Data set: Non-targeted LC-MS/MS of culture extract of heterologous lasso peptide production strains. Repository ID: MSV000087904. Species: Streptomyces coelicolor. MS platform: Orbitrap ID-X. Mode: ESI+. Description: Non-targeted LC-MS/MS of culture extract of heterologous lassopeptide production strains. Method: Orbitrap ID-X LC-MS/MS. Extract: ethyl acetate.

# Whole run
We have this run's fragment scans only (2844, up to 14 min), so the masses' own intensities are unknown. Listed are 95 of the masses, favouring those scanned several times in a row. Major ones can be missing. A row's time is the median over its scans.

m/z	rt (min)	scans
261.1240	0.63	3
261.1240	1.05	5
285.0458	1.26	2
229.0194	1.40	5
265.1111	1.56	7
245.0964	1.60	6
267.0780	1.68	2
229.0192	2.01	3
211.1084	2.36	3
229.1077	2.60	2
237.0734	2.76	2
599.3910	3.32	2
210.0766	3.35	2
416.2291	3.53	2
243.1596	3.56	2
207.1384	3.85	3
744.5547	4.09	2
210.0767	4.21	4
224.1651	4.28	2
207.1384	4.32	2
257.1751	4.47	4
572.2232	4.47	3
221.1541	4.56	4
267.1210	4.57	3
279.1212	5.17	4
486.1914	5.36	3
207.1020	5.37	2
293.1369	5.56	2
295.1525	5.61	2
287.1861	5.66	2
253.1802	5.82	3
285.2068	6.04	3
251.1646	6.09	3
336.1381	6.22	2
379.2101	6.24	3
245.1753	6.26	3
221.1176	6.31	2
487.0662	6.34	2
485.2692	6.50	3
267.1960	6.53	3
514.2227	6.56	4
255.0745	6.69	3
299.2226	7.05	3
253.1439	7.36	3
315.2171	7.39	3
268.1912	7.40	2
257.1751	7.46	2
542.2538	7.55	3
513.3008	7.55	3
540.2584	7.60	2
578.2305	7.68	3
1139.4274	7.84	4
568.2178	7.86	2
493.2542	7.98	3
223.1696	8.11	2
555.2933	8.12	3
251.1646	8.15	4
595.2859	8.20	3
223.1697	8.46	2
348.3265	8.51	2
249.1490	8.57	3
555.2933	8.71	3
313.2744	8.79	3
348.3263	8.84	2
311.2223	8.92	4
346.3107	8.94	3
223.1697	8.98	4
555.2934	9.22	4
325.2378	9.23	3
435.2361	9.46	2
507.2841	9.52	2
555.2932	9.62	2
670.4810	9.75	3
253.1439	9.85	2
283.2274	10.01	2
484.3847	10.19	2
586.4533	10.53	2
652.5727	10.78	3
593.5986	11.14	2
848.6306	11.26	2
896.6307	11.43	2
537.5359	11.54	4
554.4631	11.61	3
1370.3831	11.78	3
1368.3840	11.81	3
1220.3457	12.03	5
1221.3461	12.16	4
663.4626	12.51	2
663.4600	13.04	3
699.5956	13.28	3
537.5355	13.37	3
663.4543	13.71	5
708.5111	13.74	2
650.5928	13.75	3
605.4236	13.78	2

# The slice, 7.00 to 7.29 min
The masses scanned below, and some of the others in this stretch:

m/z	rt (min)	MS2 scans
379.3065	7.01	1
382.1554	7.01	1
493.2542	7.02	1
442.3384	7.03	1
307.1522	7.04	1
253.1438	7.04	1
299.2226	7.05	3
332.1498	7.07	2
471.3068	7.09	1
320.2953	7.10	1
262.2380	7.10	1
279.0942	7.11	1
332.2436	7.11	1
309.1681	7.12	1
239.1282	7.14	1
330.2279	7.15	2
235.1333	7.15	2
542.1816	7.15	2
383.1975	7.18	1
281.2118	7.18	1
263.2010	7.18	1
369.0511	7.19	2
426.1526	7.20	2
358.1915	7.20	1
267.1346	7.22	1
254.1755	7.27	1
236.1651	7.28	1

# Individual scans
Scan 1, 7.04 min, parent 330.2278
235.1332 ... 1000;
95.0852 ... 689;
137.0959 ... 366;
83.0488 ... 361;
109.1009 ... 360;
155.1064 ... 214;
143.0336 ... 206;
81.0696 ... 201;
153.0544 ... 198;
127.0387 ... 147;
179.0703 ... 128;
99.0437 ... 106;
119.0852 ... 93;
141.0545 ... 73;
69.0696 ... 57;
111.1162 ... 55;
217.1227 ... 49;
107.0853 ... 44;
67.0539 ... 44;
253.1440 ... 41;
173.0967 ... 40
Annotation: The ion is C17H32NO5+.
Peaks: 253.1440: C14H21O4+; 235.1332: C14H19O3+; 217.1227: C14H17O2+; 179.0703: C10H11O3+; 173.0967: C12H13O+; 155.1064: C9H15O2+; 153.0544: C8H9O3+; 143.0336: C6H7O4+; 141.0545: C7H9O3+; 137.0959: C9H13O+; 127.0387: C6H7O3+; 119.0852: C9H11+; 111.1162: C8H15+; 109.1009: C8H13+; 107.0853: C8H11+; 99.0437: C5H7O2+; 95.0852: C7H11+; 83.0488: C5H7O+; 81.0696: C6H9+; 69.0696: C5H9+; 67.0539: C5H7+

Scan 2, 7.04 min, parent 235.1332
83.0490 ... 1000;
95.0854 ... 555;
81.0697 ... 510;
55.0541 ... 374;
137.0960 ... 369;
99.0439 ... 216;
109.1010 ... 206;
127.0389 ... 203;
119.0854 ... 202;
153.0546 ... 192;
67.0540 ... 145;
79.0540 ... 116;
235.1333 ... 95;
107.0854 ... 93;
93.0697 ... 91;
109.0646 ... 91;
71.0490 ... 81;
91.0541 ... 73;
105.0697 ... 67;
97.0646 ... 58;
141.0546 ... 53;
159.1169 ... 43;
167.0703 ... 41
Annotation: The ion is C14H19O3+.
Peaks: 235.1333: C14H19O3+ (precursor); 167.0703: C9H11O3+; 159.1169: C12H15+; 153.0546: C8H9O3+; 141.0546: C7H9O3+; 137.0960: C9H13O+; 127.0389: C6H7O3+; 119.0854: C9H11+; 109.1010: C8H13+; 109.0646: C7H9O+; 107.0854: C8H11+; 105.0697: C8H9+; 99.0439: C5H7O2+; 97.0646: C6H9O+; 95.0854: C7H11+; 93.0697: C7H9+; 91.0541: C7H7+; 83.0490: C5H7O+; 81.0697: C6H9+; 79.0540: C6H7+; 71.0490: C4H7O+; 67.0540: C5H7+; 55.0541: C4H7+

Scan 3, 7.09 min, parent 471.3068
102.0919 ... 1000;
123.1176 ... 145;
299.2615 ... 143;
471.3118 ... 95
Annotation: C24H43N2O7+; most likely C24H42N2O7 as [M+H]+. No structure assigned.
Peaks: 471.3118: C24H43N2O7+ (precursor); 299.2615: C21H33N+•; 123.1176: C9H15+; 102.0919: C5H12NO+

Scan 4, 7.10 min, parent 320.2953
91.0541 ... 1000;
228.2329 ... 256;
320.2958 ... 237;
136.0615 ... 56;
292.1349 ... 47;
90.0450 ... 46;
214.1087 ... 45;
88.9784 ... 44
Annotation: The ion is C21H38NO+. Likely class: Benzene and substituted derivatives.
Peaks: 320.2958: C21H38NO+ (precursor); 228.2329: C14H30NO+; 91.0541: C7H7+

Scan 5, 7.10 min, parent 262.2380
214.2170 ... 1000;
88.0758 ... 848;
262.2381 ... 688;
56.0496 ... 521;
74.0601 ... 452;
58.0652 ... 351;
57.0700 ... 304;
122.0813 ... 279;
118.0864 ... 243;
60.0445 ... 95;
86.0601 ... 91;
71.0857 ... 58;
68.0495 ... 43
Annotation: The ion is C14H32NO3+.
Peaks: 262.2381: C14H32NO3+ (precursor); 214.2170: C13H28NO+; 122.0813: C4H12NO3+; 118.0864: C5H12NO2+; 88.0758: C4H10NO+; 86.0601: C4H8NO+; 74.0601: C3H8NO+; 71.0857: C5H11+; 68.0495: C4H6N+; 60.0445: C2H6NO+; 58.0652: C3H8N+; 57.0700: C4H9+; 56.0496: C3H6N+

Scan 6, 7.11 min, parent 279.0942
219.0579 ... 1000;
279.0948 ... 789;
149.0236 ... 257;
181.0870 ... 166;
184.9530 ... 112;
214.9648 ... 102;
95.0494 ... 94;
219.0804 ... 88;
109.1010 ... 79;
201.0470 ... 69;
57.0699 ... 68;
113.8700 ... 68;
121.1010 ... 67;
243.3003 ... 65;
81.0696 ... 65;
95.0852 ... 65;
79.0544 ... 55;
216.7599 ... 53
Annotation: Tentative composition C18H16OP+. Some main peaks are unassigned, so the spectrum may be mixed.

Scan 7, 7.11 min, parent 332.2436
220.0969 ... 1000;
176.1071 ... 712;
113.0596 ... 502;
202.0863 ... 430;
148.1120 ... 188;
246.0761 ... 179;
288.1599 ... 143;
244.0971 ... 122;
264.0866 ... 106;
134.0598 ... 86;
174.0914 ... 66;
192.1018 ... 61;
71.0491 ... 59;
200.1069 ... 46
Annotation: Tentative composition C17H34NO5+. Another ion of the same compound would help confirm this. Some main peaks are unassigned, so the spectrum may be mixed.

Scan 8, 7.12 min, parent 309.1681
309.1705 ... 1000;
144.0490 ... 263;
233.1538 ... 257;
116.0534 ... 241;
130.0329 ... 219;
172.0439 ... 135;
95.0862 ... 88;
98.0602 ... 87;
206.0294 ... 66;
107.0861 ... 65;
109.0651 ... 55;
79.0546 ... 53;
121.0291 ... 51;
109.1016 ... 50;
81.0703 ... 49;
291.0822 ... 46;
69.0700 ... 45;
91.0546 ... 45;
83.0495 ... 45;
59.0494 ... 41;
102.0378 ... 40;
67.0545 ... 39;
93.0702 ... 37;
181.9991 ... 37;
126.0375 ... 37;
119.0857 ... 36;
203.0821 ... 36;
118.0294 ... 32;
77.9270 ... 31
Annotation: Low-mass fragments fit 119.0857 C9H11+, 109.1016 C8H13+, 109.0651 C7H9O+, 98.0602 C5H8NO+, 93.0702 C7H9+, 91.0546 C7H7+, 83.0495 C5H7O+, 81.0703 C6H9+, 79.0546 C6H7+, 69.0700 C5H9+, 67.0545 C5H7+, 59.0494 C3H7O+. Often a marker: 91.0546 (benzyl or tropylium); isomers are possible. No confident formula. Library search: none.

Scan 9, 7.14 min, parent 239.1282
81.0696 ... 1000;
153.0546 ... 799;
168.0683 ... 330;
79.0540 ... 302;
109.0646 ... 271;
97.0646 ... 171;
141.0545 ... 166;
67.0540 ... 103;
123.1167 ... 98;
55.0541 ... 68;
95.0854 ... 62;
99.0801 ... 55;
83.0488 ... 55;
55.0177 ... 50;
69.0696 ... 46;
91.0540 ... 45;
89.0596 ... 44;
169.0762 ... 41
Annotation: C13H19O4+; most likely C13H18O4 as [M+H]+. No structure assigned.
Peaks: 153.0546: C8H9O3+; 141.0545: C7H9O3+; 123.1167: C9H15+; 109.0646: C7H9O+; 99.0801: C6H11O+; 97.0646: C6H9O+; 95.0854: C7H11+; 91.0540: C7H7+; 89.0596: C4H9O2+; 83.0488: C5H7O+; 81.0696: C6H9+; 79.0540: C6H7+; 69.0696: C5H9+; 67.0540: C5H7+; 55.0541: C4H7+; 55.0177: C3H3O+

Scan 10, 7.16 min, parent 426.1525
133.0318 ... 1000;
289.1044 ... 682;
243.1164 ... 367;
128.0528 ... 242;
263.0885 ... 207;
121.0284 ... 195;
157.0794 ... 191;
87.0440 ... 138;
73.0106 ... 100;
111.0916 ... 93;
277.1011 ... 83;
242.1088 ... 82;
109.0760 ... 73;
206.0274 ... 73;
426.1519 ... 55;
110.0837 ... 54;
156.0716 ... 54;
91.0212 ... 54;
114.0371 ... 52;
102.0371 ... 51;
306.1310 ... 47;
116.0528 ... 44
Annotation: C19H28N3O4S2+; most likely C19H27N3O4S2 as [M+H]+. No structure assigned.
Peaks: 426.1519: C19H28N3O4S2+ (precursor); 306.1310: C12H24N3O2S2+; 289.1044: C12H21N2O2S2+; 277.1011: C14H17N2O2S+; 243.1164: C11H19N2O2S+; 206.0274: C10H8NO2S+; 157.0794: C7H13N2S+; 133.0318: C5H9O2S+; 128.0528: C6H10NS+; 121.0284: C7H5O2+; 116.0528: C5H10NS+; 114.0371: C5H8NS+; 111.0916: C6H11N2+; 109.0760: C6H9N2+; 102.0371: C4H8NS+; 91.0212: C3H7OS+; 87.0440: C4H7O2+; 73.0106: C3H5S+

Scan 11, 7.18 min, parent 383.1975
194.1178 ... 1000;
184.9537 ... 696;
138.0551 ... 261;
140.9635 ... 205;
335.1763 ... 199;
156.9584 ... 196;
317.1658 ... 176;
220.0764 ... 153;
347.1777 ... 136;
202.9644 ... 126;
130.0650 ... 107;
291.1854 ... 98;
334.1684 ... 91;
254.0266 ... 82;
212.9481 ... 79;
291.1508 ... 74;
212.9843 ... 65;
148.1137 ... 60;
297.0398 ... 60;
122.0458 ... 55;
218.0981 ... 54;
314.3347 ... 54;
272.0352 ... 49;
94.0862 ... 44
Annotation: C22H27N2O4+; most likely C22H26N2O4 as [M+H]+. No structure assigned.
Peaks: 335.1763: C21H23N2O2+; 317.1658: C21H21N2O+; 291.1854: C20H23N2+; 220.0764: C15H10NO+; 194.1178: C11H16NO2+; 138.0551: C7H8NO2+; 130.0650: C9H8N+

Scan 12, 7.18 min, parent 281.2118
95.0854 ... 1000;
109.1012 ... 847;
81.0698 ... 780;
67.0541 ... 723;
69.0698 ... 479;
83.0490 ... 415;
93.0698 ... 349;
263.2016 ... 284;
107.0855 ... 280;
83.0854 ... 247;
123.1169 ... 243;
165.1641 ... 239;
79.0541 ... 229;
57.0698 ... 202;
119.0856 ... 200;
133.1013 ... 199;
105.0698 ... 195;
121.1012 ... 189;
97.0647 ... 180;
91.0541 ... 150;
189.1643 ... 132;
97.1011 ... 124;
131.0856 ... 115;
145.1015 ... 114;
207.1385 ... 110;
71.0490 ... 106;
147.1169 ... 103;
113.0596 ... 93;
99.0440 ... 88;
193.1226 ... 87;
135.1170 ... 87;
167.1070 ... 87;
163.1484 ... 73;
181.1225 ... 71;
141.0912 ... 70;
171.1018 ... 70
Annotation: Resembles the [M+H-H2O]+ spectrum of FA 18:2;O (m/z 279.2319); the precursor differs by +O -CH2. 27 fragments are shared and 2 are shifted. That gives C17H29O3+. The link is tentative.
Peaks: 163.1484: C12H19+; 147.1169: C11H15+; 145.1015: C11H13+; 135.1170: C10H15+; 133.1013: C10H13+; 131.0856: C10H11+; 123.1169: C9H15+; 121.1012: C9H13+; 119.0856: C9H11+; 113.0596: C6H9O2+; 109.1012: C8H13+; 107.0855: C8H11+; 105.0698: C8H9+; 99.0440: C5H7O2+; 97.1011: C7H13+; 97.0647: C6H9O+; 95.0854: C7H11+; 93.0698: C7H9+; 91.0541: C7H7+; 83.0854: C6H11+; 83.0490: C5H7O+; 81.0698: C6H9+; 79.0541: C6H7+; 71.0490: C4H7O+; 69.0698: C5H9+; 67.0541: C5H7+; 57.0698: C4H9+

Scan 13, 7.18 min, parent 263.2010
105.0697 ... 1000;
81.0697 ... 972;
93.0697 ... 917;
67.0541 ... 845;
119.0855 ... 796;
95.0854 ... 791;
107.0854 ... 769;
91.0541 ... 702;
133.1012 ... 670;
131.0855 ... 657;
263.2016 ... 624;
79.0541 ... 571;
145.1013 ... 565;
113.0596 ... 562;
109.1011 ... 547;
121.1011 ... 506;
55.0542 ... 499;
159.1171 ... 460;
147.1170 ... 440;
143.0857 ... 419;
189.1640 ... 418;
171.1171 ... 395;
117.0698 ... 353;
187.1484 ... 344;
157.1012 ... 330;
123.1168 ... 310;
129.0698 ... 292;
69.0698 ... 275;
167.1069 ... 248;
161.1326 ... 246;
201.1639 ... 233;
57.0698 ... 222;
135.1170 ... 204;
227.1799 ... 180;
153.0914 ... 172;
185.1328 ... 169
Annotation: The ion is C17H27O2+.
Peaks: 263.2016: C17H27O2+ (precursor); 227.1799: C17H23+; 201.1639: C15H21+; 189.1640: C14H21+; 187.1484: C14H19+; 185.1328: C14H17+; 167.1069: C10H15O2+; 161.1326: C12H17+; 159.1171: C12H15+; 153.0914: C9H13O2+; 147.1170: C11H15+; 145.1013: C11H13+; 143.0857: C11H11+; 135.1170: C10H15+; 133.1012: C10H13+; 131.0855: C10H11+; 129.0698: C10H9+; 123.1168: C9H15+; 121.1011: C9H13+; 119.0855: C9H11+; 117.0698: C9H9+; 113.0596: C6H9O2+; 109.1011: C8H13+; 107.0854: C8H11+; 105.0697: C8H9+; 95.0854: C7H11+; 93.0697: C7H9+; 91.0541: C7H7+; 81.0697: C6H9+; 79.0541: C6H7+; 69.0698: C5H9+; 67.0541: C5H7+; 57.0698: C4H9+; 55.0542: C4H7+

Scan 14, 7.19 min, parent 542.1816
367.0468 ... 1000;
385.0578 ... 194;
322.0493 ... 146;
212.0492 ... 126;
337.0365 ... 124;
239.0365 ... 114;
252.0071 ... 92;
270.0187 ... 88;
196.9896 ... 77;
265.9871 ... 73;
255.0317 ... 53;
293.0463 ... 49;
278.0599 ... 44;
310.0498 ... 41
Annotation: Tentative formulas, best first: C23H32N3O10S+, score 0.29. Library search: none.

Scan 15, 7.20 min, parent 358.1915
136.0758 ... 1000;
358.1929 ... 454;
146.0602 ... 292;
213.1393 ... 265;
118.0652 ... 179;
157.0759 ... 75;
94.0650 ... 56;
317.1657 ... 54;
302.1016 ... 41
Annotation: Low-mass fragments fit 157.0759 C10H9N2+, 136.0758 C8H10NO+, 118.0652 C8H8N+, 94.0650 C6H8N+. Often a marker: 136.0758 (tyrosine immonium); isomers are possible. Tentative formulas, best first: C23H24N3O+, score 0.44; C15H28N5O3S+, score 0.10. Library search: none.

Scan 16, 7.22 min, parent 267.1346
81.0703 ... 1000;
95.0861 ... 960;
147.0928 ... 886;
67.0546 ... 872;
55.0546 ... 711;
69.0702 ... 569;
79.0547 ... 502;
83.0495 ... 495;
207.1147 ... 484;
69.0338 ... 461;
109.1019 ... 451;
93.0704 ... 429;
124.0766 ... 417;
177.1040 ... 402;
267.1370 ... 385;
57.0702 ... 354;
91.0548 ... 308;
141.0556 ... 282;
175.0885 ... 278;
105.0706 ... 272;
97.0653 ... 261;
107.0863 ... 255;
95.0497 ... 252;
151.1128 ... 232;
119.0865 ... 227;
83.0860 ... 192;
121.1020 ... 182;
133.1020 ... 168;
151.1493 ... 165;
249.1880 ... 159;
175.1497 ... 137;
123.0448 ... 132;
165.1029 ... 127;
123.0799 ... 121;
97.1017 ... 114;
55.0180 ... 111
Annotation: Low-mass fragments fit 97.1017 C7H13+, 97.0653 C6H9O+, 95.0861 C7H11+, 95.0497 C6H7O+, 93.0704 C7H9+, 91.0548 C7H7+, 83.0860 C6H11+, 83.0495 C5H7O+, 81.0703 C6H9+, 79.0547 C6H7+, 69.0702 C5H9+, 69.0338 C4H5O+, 67.0546 C5H7+, 57.0702 C4H9+, 55.0546 C4H7+, 55.0180 C3H3O+. Often a marker: 91.0548 (benzyl or tropylium); isomers are possible. No confident formula. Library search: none.

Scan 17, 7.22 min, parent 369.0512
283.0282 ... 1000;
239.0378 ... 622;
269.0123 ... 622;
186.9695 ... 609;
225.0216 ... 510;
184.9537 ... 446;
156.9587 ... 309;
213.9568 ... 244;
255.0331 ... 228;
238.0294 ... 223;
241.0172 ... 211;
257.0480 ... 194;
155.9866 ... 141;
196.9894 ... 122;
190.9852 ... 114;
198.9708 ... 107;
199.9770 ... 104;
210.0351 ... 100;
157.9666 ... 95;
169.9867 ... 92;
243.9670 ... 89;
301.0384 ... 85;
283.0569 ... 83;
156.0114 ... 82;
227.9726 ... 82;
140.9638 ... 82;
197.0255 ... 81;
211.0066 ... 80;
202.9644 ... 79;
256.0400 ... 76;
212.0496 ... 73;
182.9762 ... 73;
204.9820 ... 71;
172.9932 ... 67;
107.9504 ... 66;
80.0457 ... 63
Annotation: Tentative formulas, best first: C13H13N4O7S+, score 0.12. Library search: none.

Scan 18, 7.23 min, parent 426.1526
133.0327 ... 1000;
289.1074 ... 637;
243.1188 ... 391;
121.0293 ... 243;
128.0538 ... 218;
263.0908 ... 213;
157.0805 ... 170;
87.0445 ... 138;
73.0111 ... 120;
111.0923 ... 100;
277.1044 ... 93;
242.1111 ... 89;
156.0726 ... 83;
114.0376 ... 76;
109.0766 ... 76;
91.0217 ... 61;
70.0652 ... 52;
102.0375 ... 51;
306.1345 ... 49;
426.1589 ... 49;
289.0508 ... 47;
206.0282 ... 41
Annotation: C19H28N3O4S2+; most likely C19H27N3O4S2 as [M+H]+. No structure assigned.

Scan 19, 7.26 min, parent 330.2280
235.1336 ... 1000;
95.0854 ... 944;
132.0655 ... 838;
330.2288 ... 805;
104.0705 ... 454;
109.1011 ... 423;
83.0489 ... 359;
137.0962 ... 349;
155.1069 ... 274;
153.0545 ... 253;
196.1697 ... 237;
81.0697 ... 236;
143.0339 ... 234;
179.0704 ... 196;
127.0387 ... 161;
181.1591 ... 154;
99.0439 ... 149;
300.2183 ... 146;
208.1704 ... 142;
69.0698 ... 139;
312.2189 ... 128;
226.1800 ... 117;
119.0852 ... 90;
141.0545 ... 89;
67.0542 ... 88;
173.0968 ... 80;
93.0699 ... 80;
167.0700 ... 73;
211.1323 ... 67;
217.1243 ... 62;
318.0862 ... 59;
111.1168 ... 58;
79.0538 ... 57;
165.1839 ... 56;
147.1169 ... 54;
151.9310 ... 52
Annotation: The ion is C17H32NO5+.
Peaks: 330.2288: C17H32NO5+ (precursor); 235.1336: C14H19O3+; 226.1800: C13H24NO2+; 211.1323: C12H19O3+; 208.1704: C13H22NO+; 196.1697: C12H22NO+; 181.1591: C12H21O+; 179.0704: C10H11O3+; 173.0968: C12H13O+; 167.0700: C9H11O3+; 155.1069: C9H15O2+; 153.0545: C8H9O3+; 147.1169: C11H15+; 143.0339: C6H7O4+; 141.0545: C7H9O3+; 137.0962: C9H13O+; 127.0387: C6H7O3+; 119.0852: C9H11+; 111.1168: C8H15+; 109.1011: C8H13+; 99.0439: C5H7O2+; 95.0854: C7H11+; 93.0699: C7H9+; 83.0489: C5H7O+; 81.0697: C6H9+; 79.0538: C6H7+; 69.0698: C5H9+; 67.0542: C5H7+

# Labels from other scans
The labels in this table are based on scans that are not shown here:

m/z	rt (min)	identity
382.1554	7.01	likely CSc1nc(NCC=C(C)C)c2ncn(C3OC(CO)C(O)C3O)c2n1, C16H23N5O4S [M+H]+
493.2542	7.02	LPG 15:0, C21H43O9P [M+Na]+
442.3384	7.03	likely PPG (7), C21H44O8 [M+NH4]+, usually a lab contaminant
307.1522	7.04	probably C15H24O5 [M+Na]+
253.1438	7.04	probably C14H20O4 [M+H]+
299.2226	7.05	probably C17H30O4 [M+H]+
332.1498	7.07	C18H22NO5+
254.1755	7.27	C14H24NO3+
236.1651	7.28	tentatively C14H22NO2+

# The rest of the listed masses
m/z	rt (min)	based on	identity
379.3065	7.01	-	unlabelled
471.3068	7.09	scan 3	probably C24H42N2O7 [M+H]+
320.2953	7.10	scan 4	C21H38NO+
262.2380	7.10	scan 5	C14H32NO3+
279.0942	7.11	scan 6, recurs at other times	tentatively C18H16OP+ (the spectrum may be mixed) (perhaps background, or a peak's tail)
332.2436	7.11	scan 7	tentatively C17H34NO5+ (the spectrum may be mixed)
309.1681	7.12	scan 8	unlabelled
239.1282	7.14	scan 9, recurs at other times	probably C13H18O4 [M+H]+ (perhaps background, or a peak's tail)
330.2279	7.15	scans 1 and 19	C17H32NO5+
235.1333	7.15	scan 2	C14H19O3+
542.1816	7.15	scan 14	unlabelled
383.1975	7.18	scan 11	probably C22H26N2O4 [M+H]+
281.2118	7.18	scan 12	C17H29O3+
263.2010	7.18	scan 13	C17H27O2+
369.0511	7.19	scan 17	unlabelled
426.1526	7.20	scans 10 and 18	probably C19H27N3O4S2 [M+H]+
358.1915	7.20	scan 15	unlabelled
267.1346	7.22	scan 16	unlabelled